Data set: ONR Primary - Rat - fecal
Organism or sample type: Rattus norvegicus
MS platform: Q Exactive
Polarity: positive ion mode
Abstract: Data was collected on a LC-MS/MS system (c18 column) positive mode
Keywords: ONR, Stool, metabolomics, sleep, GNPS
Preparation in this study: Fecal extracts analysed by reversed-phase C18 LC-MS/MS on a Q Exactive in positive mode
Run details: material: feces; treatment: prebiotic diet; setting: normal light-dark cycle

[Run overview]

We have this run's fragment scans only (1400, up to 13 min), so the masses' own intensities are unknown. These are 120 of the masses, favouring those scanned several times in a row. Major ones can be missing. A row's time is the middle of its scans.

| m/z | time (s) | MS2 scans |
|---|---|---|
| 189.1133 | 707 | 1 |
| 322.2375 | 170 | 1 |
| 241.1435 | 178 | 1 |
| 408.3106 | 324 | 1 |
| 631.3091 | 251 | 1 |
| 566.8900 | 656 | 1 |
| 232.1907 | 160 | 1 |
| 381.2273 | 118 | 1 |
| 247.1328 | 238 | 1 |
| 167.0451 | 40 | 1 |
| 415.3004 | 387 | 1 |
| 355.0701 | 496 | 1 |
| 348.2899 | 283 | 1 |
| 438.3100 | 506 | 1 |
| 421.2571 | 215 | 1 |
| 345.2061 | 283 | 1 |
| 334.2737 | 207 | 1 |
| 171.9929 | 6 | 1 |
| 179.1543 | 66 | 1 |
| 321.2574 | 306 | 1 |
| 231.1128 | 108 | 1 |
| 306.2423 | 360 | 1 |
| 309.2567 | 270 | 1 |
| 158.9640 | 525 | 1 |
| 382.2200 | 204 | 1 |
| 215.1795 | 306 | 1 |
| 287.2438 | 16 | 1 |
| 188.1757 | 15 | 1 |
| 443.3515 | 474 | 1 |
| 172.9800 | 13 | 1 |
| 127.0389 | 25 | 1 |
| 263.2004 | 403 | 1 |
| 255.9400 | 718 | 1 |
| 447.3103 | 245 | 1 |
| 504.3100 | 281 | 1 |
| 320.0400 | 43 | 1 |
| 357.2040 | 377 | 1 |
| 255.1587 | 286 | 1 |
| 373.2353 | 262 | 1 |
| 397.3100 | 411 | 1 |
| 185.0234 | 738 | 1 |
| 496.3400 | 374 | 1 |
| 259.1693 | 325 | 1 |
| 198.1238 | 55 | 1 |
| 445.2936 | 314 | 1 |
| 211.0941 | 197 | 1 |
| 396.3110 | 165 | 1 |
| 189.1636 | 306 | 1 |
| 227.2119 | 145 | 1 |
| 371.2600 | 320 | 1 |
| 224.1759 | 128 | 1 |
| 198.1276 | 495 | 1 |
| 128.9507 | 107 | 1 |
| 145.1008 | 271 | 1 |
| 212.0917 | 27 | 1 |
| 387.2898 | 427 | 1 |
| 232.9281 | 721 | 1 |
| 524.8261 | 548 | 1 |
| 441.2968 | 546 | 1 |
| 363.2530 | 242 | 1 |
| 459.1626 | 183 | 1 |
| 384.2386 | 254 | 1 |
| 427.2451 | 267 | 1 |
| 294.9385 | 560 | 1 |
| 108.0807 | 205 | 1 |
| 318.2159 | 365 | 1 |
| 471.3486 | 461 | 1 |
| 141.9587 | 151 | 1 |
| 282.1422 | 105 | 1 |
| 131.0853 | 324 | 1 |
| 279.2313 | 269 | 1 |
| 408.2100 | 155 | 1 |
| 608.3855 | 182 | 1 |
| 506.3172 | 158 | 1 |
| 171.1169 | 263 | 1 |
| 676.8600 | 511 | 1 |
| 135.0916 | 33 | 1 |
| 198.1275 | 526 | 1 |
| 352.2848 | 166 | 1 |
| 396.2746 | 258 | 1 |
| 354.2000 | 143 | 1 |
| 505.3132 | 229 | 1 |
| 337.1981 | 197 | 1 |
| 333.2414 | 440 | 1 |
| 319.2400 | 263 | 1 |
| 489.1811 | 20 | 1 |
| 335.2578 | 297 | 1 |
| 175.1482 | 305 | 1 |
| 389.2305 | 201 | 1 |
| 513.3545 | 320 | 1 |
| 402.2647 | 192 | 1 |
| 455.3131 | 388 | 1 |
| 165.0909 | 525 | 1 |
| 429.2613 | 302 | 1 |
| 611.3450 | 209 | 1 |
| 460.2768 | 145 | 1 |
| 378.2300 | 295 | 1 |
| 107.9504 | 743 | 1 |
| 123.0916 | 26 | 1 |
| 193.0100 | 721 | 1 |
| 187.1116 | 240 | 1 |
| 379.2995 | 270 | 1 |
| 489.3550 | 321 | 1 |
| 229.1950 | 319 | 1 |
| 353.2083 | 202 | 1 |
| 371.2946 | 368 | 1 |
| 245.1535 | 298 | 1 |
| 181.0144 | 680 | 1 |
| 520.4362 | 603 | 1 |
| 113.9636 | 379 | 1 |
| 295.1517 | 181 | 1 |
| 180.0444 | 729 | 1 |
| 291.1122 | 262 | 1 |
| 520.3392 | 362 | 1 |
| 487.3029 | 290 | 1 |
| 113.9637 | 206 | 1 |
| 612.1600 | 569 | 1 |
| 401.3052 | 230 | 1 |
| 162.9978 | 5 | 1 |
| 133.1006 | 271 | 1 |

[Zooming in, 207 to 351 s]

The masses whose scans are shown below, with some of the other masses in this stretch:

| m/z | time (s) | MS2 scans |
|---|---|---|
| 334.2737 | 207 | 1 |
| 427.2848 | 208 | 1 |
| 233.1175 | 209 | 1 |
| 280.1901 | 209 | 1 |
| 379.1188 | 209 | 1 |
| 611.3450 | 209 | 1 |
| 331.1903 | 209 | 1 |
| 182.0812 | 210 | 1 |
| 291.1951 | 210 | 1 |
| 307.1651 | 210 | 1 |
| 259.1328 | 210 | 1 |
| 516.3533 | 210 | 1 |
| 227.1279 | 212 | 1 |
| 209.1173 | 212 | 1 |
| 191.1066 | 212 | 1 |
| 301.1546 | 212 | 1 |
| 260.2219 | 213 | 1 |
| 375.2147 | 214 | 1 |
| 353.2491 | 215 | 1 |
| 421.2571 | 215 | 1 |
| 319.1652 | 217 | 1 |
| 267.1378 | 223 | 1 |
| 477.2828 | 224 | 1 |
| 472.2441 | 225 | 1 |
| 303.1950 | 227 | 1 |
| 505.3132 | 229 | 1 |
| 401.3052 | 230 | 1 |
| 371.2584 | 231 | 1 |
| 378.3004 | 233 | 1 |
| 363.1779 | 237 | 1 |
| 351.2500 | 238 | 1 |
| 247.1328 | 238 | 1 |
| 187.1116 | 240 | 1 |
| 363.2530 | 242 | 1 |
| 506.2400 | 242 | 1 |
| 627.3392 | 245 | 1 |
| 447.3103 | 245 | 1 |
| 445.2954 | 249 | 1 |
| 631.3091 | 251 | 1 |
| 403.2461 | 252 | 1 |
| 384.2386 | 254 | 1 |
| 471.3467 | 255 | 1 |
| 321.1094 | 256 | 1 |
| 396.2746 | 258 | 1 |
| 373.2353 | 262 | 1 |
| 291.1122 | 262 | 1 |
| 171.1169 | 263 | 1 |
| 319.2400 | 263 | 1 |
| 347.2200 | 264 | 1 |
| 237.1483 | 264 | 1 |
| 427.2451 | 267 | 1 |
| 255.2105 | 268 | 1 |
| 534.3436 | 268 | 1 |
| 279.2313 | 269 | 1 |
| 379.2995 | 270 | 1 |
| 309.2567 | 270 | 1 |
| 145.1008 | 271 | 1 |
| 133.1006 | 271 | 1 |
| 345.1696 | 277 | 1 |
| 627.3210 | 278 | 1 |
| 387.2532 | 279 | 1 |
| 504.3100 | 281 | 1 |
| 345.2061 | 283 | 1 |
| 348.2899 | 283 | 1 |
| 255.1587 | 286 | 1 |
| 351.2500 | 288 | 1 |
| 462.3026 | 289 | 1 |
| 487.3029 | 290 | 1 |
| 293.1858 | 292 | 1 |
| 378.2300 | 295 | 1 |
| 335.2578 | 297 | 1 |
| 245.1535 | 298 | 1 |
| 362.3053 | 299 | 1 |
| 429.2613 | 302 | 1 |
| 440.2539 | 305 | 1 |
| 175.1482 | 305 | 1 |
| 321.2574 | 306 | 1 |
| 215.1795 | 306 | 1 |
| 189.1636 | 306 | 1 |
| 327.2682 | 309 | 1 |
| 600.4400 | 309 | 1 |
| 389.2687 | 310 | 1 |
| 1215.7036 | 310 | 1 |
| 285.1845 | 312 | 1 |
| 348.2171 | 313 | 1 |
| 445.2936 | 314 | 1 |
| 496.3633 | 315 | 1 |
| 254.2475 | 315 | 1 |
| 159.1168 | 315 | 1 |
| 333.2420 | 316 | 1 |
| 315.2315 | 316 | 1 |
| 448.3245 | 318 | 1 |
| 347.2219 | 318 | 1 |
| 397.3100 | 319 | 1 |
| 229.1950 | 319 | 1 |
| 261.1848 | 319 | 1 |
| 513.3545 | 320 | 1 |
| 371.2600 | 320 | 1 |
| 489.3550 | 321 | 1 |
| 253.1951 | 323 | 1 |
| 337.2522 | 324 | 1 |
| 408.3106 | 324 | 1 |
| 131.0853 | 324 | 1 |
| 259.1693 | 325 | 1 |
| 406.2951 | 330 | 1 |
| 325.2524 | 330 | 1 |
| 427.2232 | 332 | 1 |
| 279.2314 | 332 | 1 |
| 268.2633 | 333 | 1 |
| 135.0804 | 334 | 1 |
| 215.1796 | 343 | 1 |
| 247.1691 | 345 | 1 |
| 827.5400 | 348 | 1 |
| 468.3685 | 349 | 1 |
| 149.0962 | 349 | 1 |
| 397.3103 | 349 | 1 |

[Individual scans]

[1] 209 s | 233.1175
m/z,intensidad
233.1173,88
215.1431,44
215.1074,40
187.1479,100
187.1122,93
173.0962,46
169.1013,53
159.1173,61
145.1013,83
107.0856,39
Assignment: Ion formula C14H17O3+; adduct and structure open. Confidence 0.99.
Annotated peaks: 107.0856 = C8H11+ | 145.1013 = C11H13+ | 159.1173 = C12H15+ | 169.1013 = C13H13+ | 173.0962 = C12H13O+ | 187.1122 = C13H15O+ | 215.1074 = C14H15O2+ | 233.1173 = C14H17O3+ (precursor)

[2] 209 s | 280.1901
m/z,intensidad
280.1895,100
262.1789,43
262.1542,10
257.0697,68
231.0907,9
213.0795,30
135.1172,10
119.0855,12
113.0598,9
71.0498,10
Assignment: Best ion formula, uncertain: C16H26NO3+. A better scan would help confirm this.

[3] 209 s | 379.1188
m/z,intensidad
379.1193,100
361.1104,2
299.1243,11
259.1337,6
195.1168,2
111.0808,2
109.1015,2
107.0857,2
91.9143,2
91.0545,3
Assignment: Ion formula C17H24NaO6S+; adduct and structure open. Another ion of the same compound would help confirm this.

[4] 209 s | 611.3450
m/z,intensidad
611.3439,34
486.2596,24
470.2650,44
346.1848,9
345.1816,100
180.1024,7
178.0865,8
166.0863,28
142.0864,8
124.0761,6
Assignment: C33H47N4O7+; most likely C33H46N4O7 as [M+H]+. No structure assigned. Confidence 0.87. Class: Tetrapyrroles and derivatives.
Annotated peaks: 124.0761 = C7H10NO+ | 142.0864 = C7H12NO2+ | 166.0863 = C9H12NO2+ | 178.0865 = C10H12NO2+ | 180.1024 = C10H14NO2+ | 345.1816 = C19H25N2O4+ | 470.2650 = C26H36N3O5+ | 486.2596 = C26H36N3O6+ | 611.3439 = C33H47N4O7+ (precursor)
Structure candidates for C33H46N4O7 [M+H]+, most likely first: CCC1C(C=C2NC(Cc3[nH]c(CC4NC(=O)C(C(C)O)=C4C)c(C)c3CCC(=O)O)=C(CCC(=O)O)C2C)NC(=O)C1C, p=0.09 | CCC1C(CC2=NC(Cc3[nH]c(CC4NC(=O)C(CCO)=C4C)c(C)c3CCC(=O)O)C(CCC(=O)O)=C2C)NC(=O)C1C (in silico), p=0.07 | CCC1=C(C)C(Cc2[nH]c(Cc3[nH]c(CC4NC(=O)C(C)C4CCO)c(C)c3CCC(=O)O)c(CCC(=O)O)c2C)NC1=O (in silico), p=0.04 | none of these, p=0.80

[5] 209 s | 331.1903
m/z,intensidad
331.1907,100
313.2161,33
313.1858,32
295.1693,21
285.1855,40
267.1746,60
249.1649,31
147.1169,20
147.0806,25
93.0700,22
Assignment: Ion formula C20H27O4+; adduct and structure open. Confidence 1.00.
Annotated peaks: 93.0700 = C7H9+ | 147.0806 = C10H11O+ | 147.1169 = C11H15+ | 249.1649 = C19H21+ | 267.1746 = C19H23O+ | 285.1855 = C19H25O2+ | 295.1693 = C20H23O2+ | 331.1907 = C20H27O4+ (precursor)

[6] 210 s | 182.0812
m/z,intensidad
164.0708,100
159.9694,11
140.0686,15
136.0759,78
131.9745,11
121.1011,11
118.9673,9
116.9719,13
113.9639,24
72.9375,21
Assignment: C9H12NO3+; most likely C9H11NO3 as [M+H]+. No structure assigned. Confidence 0.87.
Annotated peaks: 136.0759 = C8H10NO+ | 164.0708 = C9H10NO2+

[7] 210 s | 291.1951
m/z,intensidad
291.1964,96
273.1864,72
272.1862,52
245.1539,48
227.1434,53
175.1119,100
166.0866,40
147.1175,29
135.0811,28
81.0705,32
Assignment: Ion formula C18H27O3+; adduct and structure open. Confidence 1.00.
Annotated peaks: 81.0705 = C6H9+ | 135.0811 = C9H11O+ | 147.1175 = C11H15+ | 175.1119 = C12H15O+ | 227.1434 = C16H19O+ | 245.1539 = C16H21O2+ | 291.1964 = C18H27O3+ (precursor)

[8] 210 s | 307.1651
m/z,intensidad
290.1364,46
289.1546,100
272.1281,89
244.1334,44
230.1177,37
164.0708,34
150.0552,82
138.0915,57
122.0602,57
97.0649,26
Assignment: Ion formula C16H23N2O4+; adduct and structure open. Confidence 0.98.
Annotated peaks: 97.0649 = C6H9O+ | 122.0602 = C7H8NO+ | 138.0915 = C8H12NO+ | 150.0552 = C8H8NO2+ | 164.0708 = C9H10NO2+ | 230.1177 = C14H16NO2+ | 244.1334 = C15H18NO2+ | 272.1281 = C16H18NO3+ | 289.1546 = C16H21N2O3+

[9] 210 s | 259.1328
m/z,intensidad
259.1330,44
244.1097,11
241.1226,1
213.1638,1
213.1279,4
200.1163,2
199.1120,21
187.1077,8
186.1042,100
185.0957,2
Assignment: Ion formula C16H19O3+; adduct and structure open. Confidence 0.99.
Annotated peaks: 186.1042 = C13H14O+• | 199.1120 = C14H15O+ | 244.1097 = C15H16O3+• | 259.1330 = C16H19O3+ (precursor)

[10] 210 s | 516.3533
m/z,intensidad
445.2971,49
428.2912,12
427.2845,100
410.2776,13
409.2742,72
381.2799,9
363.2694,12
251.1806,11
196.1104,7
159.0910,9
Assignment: C27H50NO8+; most likely C27H46O8 as [M+NH4]+. No structure assigned. Confidence 0.86. Class: Steroids and steroid derivatives.
Annotated peaks: 251.1806 = C19H23+ | 381.2799 = C26H37O2+ | 427.2845 = C27H39O4+ | 428.2912 = C27H40O4+• | 445.2971 = C27H41O5+

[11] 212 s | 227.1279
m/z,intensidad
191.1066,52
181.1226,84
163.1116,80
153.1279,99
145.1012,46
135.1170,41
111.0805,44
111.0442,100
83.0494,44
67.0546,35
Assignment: Ion formula C12H19O4+; adduct and structure open. Confidence 1.00.
Annotated peaks: 67.0546 = C5H7+ | 83.0494 = C5H7O+ | 111.0442 = C6H7O2+ | 111.0805 = C7H11O+ | 135.1170 = C10H15+ | 145.1012 = C11H13+ | 153.1279 = C10H17O+ | 163.1116 = C11H15O+ | 181.1226 = C11H17O2+ | 191.1066 = C12H15O2+

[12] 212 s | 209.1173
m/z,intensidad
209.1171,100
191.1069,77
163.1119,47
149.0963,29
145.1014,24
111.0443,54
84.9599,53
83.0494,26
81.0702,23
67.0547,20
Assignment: Ion formula C12H17O3+; adduct and structure open. Confidence 1.00.
Annotated peaks: 67.0547 = C5H7+ | 81.0702 = C6H9+ | 83.0494 = C5H7O+ | 111.0443 = C6H7O2+ | 145.1014 = C11H13+ | 149.0963 = C10H13O+ | 163.1119 = C11H15O+ | 191.1069 = C12H15O2+ | 209.1171 = C12H17O3+ (precursor)

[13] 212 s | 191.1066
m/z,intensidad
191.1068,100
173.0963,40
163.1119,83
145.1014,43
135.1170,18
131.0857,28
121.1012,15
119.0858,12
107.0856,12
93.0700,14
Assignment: Ion formula C12H15O2+; adduct and structure open. Confidence 1.00.
Annotated peaks: 93.0700 = C7H9+ | 107.0856 = C8H11+ | 119.0858 = C9H11+ | 121.1012 = C9H13+ | 131.0857 = C10H11+ | 135.1170 = C10H15+ | 145.1014 = C11H13+ | 163.1119 = C11H15O+ | 173.0963 = C12H13O+ | 191.1068 = C12H15O2+ (precursor)

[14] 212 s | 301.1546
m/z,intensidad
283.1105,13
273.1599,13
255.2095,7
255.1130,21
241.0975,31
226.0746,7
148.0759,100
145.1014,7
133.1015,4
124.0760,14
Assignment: Ion formula C17H21N2O3+; adduct and structure open. Confidence 1.00.
Annotated peaks: 124.0760 = C7H10NO+ | 133.1015 = C10H13+ | 145.1014 = C11H13+ | 148.0759 = C9H10NO+ | 241.0975 = C14H13N2O2+ | 255.1130 = C15H15N2O2+ | 273.1599 = C16H21N2O2+

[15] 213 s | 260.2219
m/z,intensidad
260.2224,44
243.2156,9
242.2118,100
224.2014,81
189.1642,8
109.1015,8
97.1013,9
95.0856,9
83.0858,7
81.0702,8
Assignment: C14H30NO3+; most likely C14H29NO3 as [M+H]+. No structure assigned. Confidence 0.99. Class: Fatty Acyls.
Annotated peaks: 81.0702 = C6H9+ | 83.0858 = C6H11+ | 95.0856 = C7H11+ | 97.1013 = C7H13+ | 109.1015 = C8H13+ | 189.1642 = C14H21+ | 224.2014 = C14H26NO+ | 242.2118 = C14H28NO2+ | 260.2224 = C14H30NO3+ (precursor)

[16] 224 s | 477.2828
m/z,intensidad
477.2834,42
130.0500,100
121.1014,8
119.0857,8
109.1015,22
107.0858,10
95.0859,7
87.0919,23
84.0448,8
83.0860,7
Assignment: Low-mass fragments fit 130.0500 C5H8NO3+, 121.1014 C9H13+, 119.0857 C9H11+, 109.1015 C8H13+, 107.0858 C8H11+, 95.0859 C7H11+, 87.0919 C4H11N2+, 84.0448 C4H6NO+, 83.0860 C6H11+.

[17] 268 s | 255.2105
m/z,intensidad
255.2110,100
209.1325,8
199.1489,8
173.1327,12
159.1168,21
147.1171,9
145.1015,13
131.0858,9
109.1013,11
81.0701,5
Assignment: Ion formula C19H27+; adduct and structure open. Confidence 1.00.
Annotated peaks: 81.0701 = C6H9+ | 109.1013 = C8H13+ | 131.0858 = C10H11+ | 145.1015 = C11H13+ | 147.1171 = C11H15+ | 159.1168 = C12H15+ | 173.1327 = C13H17+ | 199.1489 = C15H19+ | 255.2110 = C19H27+ (precursor)
Structure candidates for C19H30O2 [M+H-2H2O]+, most likely first: CC12C=CCC1C1C(O)CC3CC(O)CCC3(C)C1CC2, p=0.07 | CC12C=CC3C(CCC4CC(O)CCC43C)C1CCC2O, p=0.05 | Cetadiol, CC12CCC3C(CC=C4CC(O)CCC43C)C1CC(O)C2, p=0.03 | none of these, p=0.85

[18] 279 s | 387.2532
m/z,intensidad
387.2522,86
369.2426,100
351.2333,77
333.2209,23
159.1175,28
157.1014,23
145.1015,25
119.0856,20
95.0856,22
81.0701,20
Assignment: Ion formula C24H35O4+; adduct and structure open. Confidence 1.00.
Annotated peaks: 81.0701 = C6H9+ | 95.0856 = C7H11+ | 119.0856 = C9H11+ | 145.1015 = C11H13+ | 157.1014 = C12H13+ | 159.1175 = C12H15+ | 333.2209 = C24H29O+ | 351.2333 = C24H31O2+ | 369.2426 = C24H33O3+ | 387.2522 = C24H35O4+ (precursor)
Structure candidates, most likely first: CC(C=CC(=O)O)C1CCC2C3C(=O)C=C4CC(O)CCC4(C)C3CCC12C as [M+H]+ (in silico), p=0.07 | 12alpha-hydroxy-3-oxochola-4,6-dien-24-oate, CC(CCC(=O)O)C1CCC2C3C=CC4=CC(=O)CCC4(C)C3CC(O)C12C as [M+H]+, p=0.04 | 2beta,3beta-Dihydroxy-6-oxo-5alpha-chol-7-en-24-oic acid, CC(CCC(=O)O)C1CCC2C3=CC(=O)C4CC(O)C(O)CC4(C)C3CCC21C as [M+H-H2O]+, p=0.04 | CC(C=CC(=O)O)C1CCC2C3CC(=O)C4CC(=O)CCC4(C)C3CCC12C as [M+H]+ (in silico), p=0.04 | none of these, p=0.81

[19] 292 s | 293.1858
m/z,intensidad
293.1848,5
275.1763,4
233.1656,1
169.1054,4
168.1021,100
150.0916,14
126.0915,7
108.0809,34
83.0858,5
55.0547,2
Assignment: Ion formula C16H25N2O3+; adduct and structure open. Confidence 0.98.
Annotated peaks: 83.0858 = C6H11+ | 108.0809 = C7H10N+ | 126.0915 = C7H12NO+ | 150.0916 = C9H12NO+ | 168.1021 = C9H14NO2+ | 275.1763 = C16H23N2O2+ | 293.1848 = C16H25N2O3+ (precursor)

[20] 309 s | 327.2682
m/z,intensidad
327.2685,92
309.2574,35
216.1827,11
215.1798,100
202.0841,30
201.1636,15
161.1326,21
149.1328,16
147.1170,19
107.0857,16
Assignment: Ion formula C23H35O+; adduct and structure open. Confidence 1.00. Class: Steroids and steroid derivatives.
Annotated peaks: 107.0857 = C8H11+ | 147.1170 = C11H15+ | 149.1328 = C11H17+ | 161.1326 = C12H17+ | 201.1636 = C15H21+ | 215.1798 = C16H23+ | 309.2574 = C23H33+ | 327.2685 = C23H35O+ (precursor)

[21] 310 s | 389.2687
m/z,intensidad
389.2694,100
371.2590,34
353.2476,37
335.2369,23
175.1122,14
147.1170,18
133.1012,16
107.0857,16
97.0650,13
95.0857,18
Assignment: Ion formula C24H37O4+; adduct and structure open. Confidence 1.00. Class: Steroids and steroid derivatives.
Annotated peaks: 95.0857 = C7H11+ | 97.0650 = C6H9O+ | 107.0857 = C8H11+ | 133.1012 = C10H13+ | 147.1170 = C11H15+ | 175.1122 = C12H15O+ | 335.2369 = C24H31O+ | 353.2476 = C24H33O2+ | 371.2590 = C24H35O3+ | 389.2694 = C24H37O4+ (precursor)

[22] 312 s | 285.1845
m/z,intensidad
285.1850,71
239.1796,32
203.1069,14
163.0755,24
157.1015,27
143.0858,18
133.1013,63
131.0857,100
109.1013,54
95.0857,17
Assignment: Ion formula C19H25O2+; adduct and structure open. Confidence 1.00.
Annotated peaks: 95.0857 = C7H11+ | 109.1013 = C8H13+ | 131.0857 = C10H11+ | 133.1013 = C10H13+ | 143.0858 = C11H11+ | 157.1015 = C12H13+ | 163.0755 = C10H11O2+ | 203.1069 = C13H15O2+ | 239.1796 = C18H23+ | 285.1850 = C19H25O2+ (precursor)

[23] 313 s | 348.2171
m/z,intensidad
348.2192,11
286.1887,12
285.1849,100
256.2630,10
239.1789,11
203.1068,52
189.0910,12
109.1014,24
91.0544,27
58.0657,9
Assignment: C20H30NO4+; most likely C20H26O4 as [M+NH4]+. No structure assigned. Confidence 0.97. Class: Prenol lipids.
Annotated peaks: 91.0544 = C7H7+ | 109.1014 = C8H13+ | 189.0910 = C12H13O2+ | 203.1068 = C13H15O2+ | 239.1789 = C18H23+ | 285.1849 = C19H25O2+ | 348.2192 = C20H30NO4+ (precursor)
Structure candidates for C20H26O4 [M+NH4]+, most likely first: CC(C(=O)O)c1ccc2c(c1)CCC1C(C)(C(=O)O)CCCC21C, p=0.36 | none of these, p=0.64

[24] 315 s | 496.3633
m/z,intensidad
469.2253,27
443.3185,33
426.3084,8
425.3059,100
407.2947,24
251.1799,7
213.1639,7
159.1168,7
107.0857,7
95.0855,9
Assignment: C28H50NO6+; most likely C28H46O6 as [M+NH4]+. No structure assigned. Confidence 0.93. Class: Steroids and steroid derivatives.
Annotated peaks: 95.0855 = C7H11+ | 107.0857 = C8H11+ | 159.1168 = C12H15+ | 213.1639 = C16H21+ | 251.1799 = C19H23+ | 407.2947 = C28H39O2+ | 425.3059 = C28H41O3+
Structure candidates for C28H46O6 [M+NH4]+, most likely first: CC(CC=CC(CO)CC(=O)O)C1CCC2C3C(O)CC4CC(O)CCC4(C)C3CC(O)C12C, p=0.17 | none of these, p=0.83

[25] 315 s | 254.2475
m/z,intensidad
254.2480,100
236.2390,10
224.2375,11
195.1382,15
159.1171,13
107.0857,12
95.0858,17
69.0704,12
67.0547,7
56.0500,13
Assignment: Ion formula C16H32NO+; adduct and structure open. Confidence 0.91.
Annotated peaks: 56.0500 = C3H6N+ | 67.0547 = C5H7+ | 69.0704 = C5H9+ | 95.0858 = C7H11+ | 107.0857 = C8H11+ | 224.2375 = C15H30N+ | 254.2480 = C16H32NO+ (precursor)

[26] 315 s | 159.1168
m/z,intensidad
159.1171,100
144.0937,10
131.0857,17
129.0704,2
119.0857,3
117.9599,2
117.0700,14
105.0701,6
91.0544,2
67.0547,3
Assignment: Ion formula C12H15+; adduct and structure open. Confidence 1.00.
Annotated peaks: 67.0547 = C5H7+ | 91.0544 = C7H7+ | 105.0701 = C8H9+ | 117.0700 = C9H9+ | 119.0857 = C9H11+ | 129.0704 = C10H9+ | 131.0857 = C10H11+ | 144.0937 = C11H12+• | 159.1171 = C12H15+ (precursor)

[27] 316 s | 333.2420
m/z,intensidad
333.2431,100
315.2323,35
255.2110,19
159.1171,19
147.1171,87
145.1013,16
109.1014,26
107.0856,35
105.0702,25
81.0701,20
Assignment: C21H33O3+; most likely C21H32O3 as [M+H]+. No structure assigned. Confidence 0.85.
Annotated peaks: 81.0701 = C6H9+ | 105.0702 = C8H9+ | 107.0856 = C8H11+ | 109.1014 = C8H13+ | 145.1013 = C11H13+ | 147.1171 = C11H15+ | 159.1171 = C12H15+ | 255.2110 = C19H27+ | 315.2323 = C21H31O2+ | 333.2431 = C21H33O3+ (precursor)

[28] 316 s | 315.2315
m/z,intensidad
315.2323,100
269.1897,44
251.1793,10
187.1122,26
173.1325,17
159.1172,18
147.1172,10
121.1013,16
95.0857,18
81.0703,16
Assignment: Elutes with scan 27, and together they fit one molecule, C21H32O3, as [M+H]+ there and [M+H-H2O]+ here. So this ion is probably C21H31O2+.
Annotated peaks: 81.0703 = C6H9+ | 95.0857 = C7H11+ | 121.1013 = C9H13+ | 147.1172 = C11H15+ | 159.1172 = C12H15+ | 173.1325 = C13H17+ | 187.1122 = C13H15O+ | 251.1793 = C19H23+ | 269.1897 = C19H25O+ | 315.2323 = C21H31O2+ (precursor)

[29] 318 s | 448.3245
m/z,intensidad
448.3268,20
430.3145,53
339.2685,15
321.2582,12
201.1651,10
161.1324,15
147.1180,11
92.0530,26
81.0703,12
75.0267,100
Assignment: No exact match. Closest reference: Met-HDCA, CSCCC(NC(=O)CCC(C)C1CCC2C3CC(O)C4CC(O)CCC4(C)C3CCC12C)C(=O)O ([M+H-H2O]+ 506.3299), shifted by -58.0055 (-C2H2O2). That gives C27H46NO2S+. The link is tentative.
Annotated peaks: 75.0267 = C3H7S+ | 81.0703 = C6H9+ | 92.0530 = C3H10NS+ | 161.1324 = C12H17+ | 321.2582 = C24H33+ | 339.2685 = C24H35O+ | 430.3145 = C27H44NOS+ | 448.3268 = C27H46NO2S+ (precursor)

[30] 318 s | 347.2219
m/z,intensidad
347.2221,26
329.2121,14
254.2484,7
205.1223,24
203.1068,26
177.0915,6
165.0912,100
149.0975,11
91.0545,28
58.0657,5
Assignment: C21H31O4+; most likely C21H30O4 as [M+H]+. No structure assigned. Confidence 0.84.
Annotated peaks: 91.0545 = C7H7+ | 165.0912 = C10H13O2+ | 177.0915 = C11H13O2+ | 203.1068 = C13H15O2+ | 205.1223 = C13H17O2+ | 329.2121 = C21H29O3+ | 347.2221 = C21H31O4+ (precursor)
Structure candidates for C21H30O4 [M+H]+, most likely first: 7'-carboxy-alpha-tocotrienol, CC(=CCCC1(C)CCc2c(C)c(O)c(C)c(C)c2O1)CCC(=O)O, p=0.44 | CCOC(=O)C(C)=CCCC1(C)CCc2c(C)c(O)c(C)c(C)c2O1, p=0.17 | CC(=O)Oc1c(C)c(C)c2c(c1C)CCC(C)(CCCC1(C)CO1)O2, p=0.04 | none of these, p=0.35

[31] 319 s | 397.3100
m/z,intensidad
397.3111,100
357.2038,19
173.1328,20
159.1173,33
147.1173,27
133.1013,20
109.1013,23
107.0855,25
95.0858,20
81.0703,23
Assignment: Ion formula C27H41O2+; adduct and structure open. Confidence 1.00. Class: Steroids and steroid derivatives.
Annotated peaks: 81.0703 = C6H9+ | 95.0858 = C7H11+ | 107.0855 = C8H11+ | 109.1013 = C8H13+ | 133.1013 = C10H13+ | 147.1173 = C11H15+ | 159.1173 = C12H15+ | 173.1328 = C13H17+ | 397.3111 = C27H41O2+ (precursor)

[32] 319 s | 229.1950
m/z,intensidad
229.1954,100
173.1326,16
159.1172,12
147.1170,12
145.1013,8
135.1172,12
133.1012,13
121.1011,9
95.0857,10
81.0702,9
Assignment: Ion formula C17H25+; adduct and structure open. Confidence 0.99.
Annotated peaks: 81.0702 = C6H9+ | 95.0857 = C7H11+ | 121.1011 = C9H13+ | 133.1012 = C10H13+ | 135.1172 = C10H15+ | 145.1013 = C11H13+ | 147.1170 = C11H15+ | 159.1172 = C12H15+ | 173.1326 = C13H17+ | 229.1954 = C17H25+ (precursor)

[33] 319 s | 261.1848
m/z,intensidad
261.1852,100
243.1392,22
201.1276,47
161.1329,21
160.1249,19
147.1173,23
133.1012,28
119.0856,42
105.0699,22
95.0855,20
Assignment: Ion formula C17H25O2+; adduct and structure open. Confidence 0.98.
Annotated peaks: 95.0855 = C7H11+ | 105.0699 = C8H9+ | 119.0856 = C9H11+ | 133.1012 = C10H13+ | 147.1173 = C11H15+ | 160.1249 = C12H16+• | 161.1329 = C12H17+ | 201.1276 = C14H17O+ | 261.1852 = C17H25O2+ (precursor)

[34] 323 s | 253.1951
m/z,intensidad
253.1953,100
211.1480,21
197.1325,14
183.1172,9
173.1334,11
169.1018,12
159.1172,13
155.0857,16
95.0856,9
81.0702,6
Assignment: Ion formula C19H25+; adduct and structure open. Confidence 1.00.
Annotated peaks: 81.0702 = C6H9+ | 95.0856 = C7H11+ | 155.0857 = C12H11+ | 159.1172 = C12H15+ | 169.1018 = C13H13+ | 173.1334 = C13H17+ | 183.1172 = C14H15+ | 197.1325 = C15H17+ | 211.1480 = C16H19+ | 253.1953 = C19H25+ (precursor)

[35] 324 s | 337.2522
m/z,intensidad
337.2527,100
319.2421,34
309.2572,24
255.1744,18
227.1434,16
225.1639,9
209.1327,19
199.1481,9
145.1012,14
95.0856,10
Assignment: Ion formula C24H33O+; adduct and structure open. Confidence 0.90.
Annotated peaks: 95.0856 = C7H11+ | 145.1012 = C11H13+ | 199.1481 = C15H19+ | 209.1327 = C16H17+ | 225.1639 = C17H21+ | 227.1434 = C16H19O+ | 255.1744 = C18H23O+ | 309.2572 = C23H33+ | 319.2421 = C24H31+ | 337.2527 = C24H33O+ (precursor)

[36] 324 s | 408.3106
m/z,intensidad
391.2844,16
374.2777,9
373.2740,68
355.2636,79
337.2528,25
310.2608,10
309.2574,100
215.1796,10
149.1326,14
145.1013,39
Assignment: Formula C24H38O4, ion [M+NH4]+. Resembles 12-Ketolithocholic acid (C(CC(C)C1CCC2C3CCC4CC(O)CCC4(C)C3CC(=O)C12C)C(=O)O) but not peak for peak; possibly an isomer.
Annotated peaks: 145.1013 = C11H13+ | 149.1326 = C11H17+ | 215.1796 = C16H23+ | 309.2574 = C23H33+ | 337.2528 = C24H33O+ | 355.2636 = C24H35O2+ | 373.2740 = C24H37O3+ | 391.2844 = C24H39O4+

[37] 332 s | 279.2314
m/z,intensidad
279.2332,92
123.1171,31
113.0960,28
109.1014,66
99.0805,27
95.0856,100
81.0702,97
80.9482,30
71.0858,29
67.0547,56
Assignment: Ion formula C18H31O2+; adduct and structure open. Confidence 1.00. Class: Fatty Acyls.
Annotated peaks: 67.0547 = C5H7+ | 71.0858 = C5H11+ | 81.0702 = C6H9+ | 95.0856 = C7H11+ | 99.0805 = C6H11O+ | 109.1014 = C8H13+ | 113.0960 = C7H13O+ | 123.1171 = C9H15+ | 279.2332 = C18H31O2+ (precursor)

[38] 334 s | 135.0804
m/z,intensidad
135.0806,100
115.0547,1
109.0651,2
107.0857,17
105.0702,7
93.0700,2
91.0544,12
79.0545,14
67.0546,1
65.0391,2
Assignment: Ion formula C9H11O+; adduct and structure open. Confidence 1.00.
Annotated peaks: 65.0391 = C5H5+ | 67.0546 = C5H7+ | 79.0545 = C6H7+ | 91.0544 = C7H7+ | 93.0700 = C7H9+ | 105.0702 = C8H9+ | 107.0857 = C8H11+ | 109.0651 = C7H9O+ | 135.0806 = C9H11O+ (precursor)

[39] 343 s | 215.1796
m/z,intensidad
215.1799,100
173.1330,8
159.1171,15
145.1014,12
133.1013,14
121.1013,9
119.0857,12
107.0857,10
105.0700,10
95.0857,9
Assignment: Ion formula C16H23+; adduct and structure open. Confidence 1.00.
Annotated peaks: 95.0857 = C7H11+ | 105.0700 = C8H9+ | 107.0857 = C8H11+ | 119.0857 = C9H11+ | 121.1013 = C9H13+ | 133.1013 = C10H13+ | 145.1014 = C11H13+ | 159.1171 = C12H15+ | 173.1330 = C13H17+ | 215.1799 = C16H23+ (precursor)

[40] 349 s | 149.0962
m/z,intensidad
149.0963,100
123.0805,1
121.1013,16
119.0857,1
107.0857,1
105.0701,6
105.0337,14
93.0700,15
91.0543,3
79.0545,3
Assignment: Ion formula C10H13O+; adduct and structure open. Confidence 1.00.
Annotated peaks: 79.0545 = C6H7+ | 91.0543 = C7H7+ | 93.0700 = C7H9+ | 105.0337 = C7H5O+ | 105.0701 = C8H9+ | 107.0857 = C8H11+ | 119.0857 = C9H11+ | 121.1013 = C9H13+ | 123.0805 = C8H11O+ | 149.0963 = C10H13O+ (precursor)

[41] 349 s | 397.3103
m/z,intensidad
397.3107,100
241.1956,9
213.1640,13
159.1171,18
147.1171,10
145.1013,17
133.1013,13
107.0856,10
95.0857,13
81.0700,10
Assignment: Ion formula C27H41O2+; adduct and structure open. Confidence 1.00.
Annotated peaks: 81.0700 = C6H9+ | 95.0857 = C7H11+ | 107.0856 = C8H11+ | 133.1013 = C10H13+ | 145.1013 = C11H13+ | 147.1171 = C11H15+ | 159.1171 = C12H15+ | 213.1640 = C16H21+ | 241.1956 = C18H25+ | 397.3107 = C27H41O2+ (precursor)

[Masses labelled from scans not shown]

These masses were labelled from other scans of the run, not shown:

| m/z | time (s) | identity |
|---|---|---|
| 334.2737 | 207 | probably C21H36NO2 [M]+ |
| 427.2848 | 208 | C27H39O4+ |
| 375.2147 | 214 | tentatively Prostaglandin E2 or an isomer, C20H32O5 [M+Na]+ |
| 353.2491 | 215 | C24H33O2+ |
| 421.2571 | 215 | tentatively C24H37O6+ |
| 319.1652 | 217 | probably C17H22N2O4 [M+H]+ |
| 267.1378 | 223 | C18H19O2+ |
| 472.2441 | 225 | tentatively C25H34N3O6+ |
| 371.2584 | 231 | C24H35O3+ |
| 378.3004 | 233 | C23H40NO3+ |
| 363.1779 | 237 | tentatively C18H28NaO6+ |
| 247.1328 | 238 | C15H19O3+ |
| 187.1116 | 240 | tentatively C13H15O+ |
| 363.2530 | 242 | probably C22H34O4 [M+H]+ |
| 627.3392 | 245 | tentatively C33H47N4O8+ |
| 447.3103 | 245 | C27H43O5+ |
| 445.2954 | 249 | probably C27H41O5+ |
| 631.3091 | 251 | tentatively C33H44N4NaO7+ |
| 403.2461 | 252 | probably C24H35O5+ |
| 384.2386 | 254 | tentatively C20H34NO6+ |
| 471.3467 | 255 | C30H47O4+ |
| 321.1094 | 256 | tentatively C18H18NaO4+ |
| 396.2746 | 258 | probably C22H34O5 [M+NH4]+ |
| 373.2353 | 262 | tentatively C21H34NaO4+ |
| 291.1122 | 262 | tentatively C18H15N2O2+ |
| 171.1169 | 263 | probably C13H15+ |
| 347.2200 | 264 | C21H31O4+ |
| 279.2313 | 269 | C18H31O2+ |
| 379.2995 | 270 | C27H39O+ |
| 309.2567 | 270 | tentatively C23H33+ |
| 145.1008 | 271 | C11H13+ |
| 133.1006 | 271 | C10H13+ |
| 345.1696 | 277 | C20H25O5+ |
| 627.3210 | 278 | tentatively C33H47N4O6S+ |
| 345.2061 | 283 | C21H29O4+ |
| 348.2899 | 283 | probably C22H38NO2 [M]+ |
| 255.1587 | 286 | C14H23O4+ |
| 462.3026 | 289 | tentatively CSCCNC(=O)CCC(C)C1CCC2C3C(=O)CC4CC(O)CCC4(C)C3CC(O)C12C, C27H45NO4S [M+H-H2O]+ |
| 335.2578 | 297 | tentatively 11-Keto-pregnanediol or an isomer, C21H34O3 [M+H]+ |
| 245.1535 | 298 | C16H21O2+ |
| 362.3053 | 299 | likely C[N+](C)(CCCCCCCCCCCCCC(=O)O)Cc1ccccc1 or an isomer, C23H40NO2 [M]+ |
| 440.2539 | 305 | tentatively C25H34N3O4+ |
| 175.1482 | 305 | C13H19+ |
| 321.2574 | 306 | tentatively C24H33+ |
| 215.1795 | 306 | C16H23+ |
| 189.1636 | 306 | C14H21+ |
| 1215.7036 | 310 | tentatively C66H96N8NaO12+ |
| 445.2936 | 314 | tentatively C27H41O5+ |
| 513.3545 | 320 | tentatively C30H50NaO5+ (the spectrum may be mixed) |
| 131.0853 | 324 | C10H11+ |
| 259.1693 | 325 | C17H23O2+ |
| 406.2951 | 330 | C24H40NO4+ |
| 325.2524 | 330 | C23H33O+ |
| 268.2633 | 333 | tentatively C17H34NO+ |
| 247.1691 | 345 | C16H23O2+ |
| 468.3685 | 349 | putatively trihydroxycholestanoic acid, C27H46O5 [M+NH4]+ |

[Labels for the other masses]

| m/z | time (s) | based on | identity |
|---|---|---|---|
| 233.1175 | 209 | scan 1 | C14H17O3+ |
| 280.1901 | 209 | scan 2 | tentatively C16H26NO3+ |
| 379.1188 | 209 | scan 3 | probably C17H24NaO6S+ |
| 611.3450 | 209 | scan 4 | probably C33H46N4O7 [M+H]+ |
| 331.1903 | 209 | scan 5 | C20H27O4+ |
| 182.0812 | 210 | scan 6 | probably C9H11NO3 [M+H]+ |
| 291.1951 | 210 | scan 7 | C18H27O3+ |
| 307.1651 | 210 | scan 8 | C16H23N2O4+ |
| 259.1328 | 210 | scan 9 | C16H19O3+ |
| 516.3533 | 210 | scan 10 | probably C27H46O8 [M+NH4]+ |
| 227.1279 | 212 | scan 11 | C12H19O4+ |
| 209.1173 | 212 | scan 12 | C12H17O3+ |
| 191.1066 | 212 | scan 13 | C12H15O2+ |
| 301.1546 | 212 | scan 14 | C17H21N2O3+ |
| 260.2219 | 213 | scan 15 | probably C14H29NO3 [M+H]+ |
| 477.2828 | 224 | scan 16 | unassigned |
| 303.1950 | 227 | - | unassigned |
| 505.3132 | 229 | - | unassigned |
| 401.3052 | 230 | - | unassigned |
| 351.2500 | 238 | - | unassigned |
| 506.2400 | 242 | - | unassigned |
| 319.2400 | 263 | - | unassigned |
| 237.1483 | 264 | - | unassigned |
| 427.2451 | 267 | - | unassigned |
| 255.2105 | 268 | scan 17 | C19H27+ |
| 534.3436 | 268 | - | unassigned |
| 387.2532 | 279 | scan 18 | C24H35O4+ |
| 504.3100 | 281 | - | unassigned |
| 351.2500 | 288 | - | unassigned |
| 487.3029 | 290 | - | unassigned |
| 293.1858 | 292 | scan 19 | C16H25N2O3+ |
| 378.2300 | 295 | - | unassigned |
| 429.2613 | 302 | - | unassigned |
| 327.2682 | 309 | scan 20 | C23H35O+ |
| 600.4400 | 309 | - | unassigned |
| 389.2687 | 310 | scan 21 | C24H37O4+ |
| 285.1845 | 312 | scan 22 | C19H25O2+ |
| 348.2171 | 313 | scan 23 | probably C20H26O4 [M+NH4]+ |
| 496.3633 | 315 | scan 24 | probably C28H46O6 [M+NH4]+ |
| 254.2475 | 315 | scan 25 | C16H32NO+ |
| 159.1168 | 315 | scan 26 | C12H15+ |
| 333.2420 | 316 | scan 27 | probably C21H32O3 [M+H]+ |
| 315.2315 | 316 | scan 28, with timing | probably [M+H-H2O]+ of the molecule that gives 333.2420 (C21H32O3) |
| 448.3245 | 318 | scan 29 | C27H46NO2S+ |
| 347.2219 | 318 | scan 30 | probably C21H30O4 [M+H]+ |
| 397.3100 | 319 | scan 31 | C27H41O2+ |
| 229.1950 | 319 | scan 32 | C17H25+ |
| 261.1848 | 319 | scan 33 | C17H25O2+ |
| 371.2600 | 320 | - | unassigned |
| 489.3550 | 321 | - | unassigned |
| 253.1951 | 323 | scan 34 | C19H25+ |
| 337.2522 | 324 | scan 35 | C24H33O+ |
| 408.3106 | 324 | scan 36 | tentatively 12-Ketolithocholic acid or an isomer, C24H38O4 [M+NH4]+ |
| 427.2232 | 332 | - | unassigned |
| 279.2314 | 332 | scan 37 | C18H31O2+ |
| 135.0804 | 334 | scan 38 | C9H11O+ |
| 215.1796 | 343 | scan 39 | C16H23+ |
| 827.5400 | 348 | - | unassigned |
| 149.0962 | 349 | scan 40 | C10H13O+ |
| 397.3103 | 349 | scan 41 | C27H41O2+ |

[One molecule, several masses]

- At 316 s, 2 masses probably come from one molecule, C21H32O3: 333.2420 [M+H]+ and 315.2315 [M+H-H2O]+.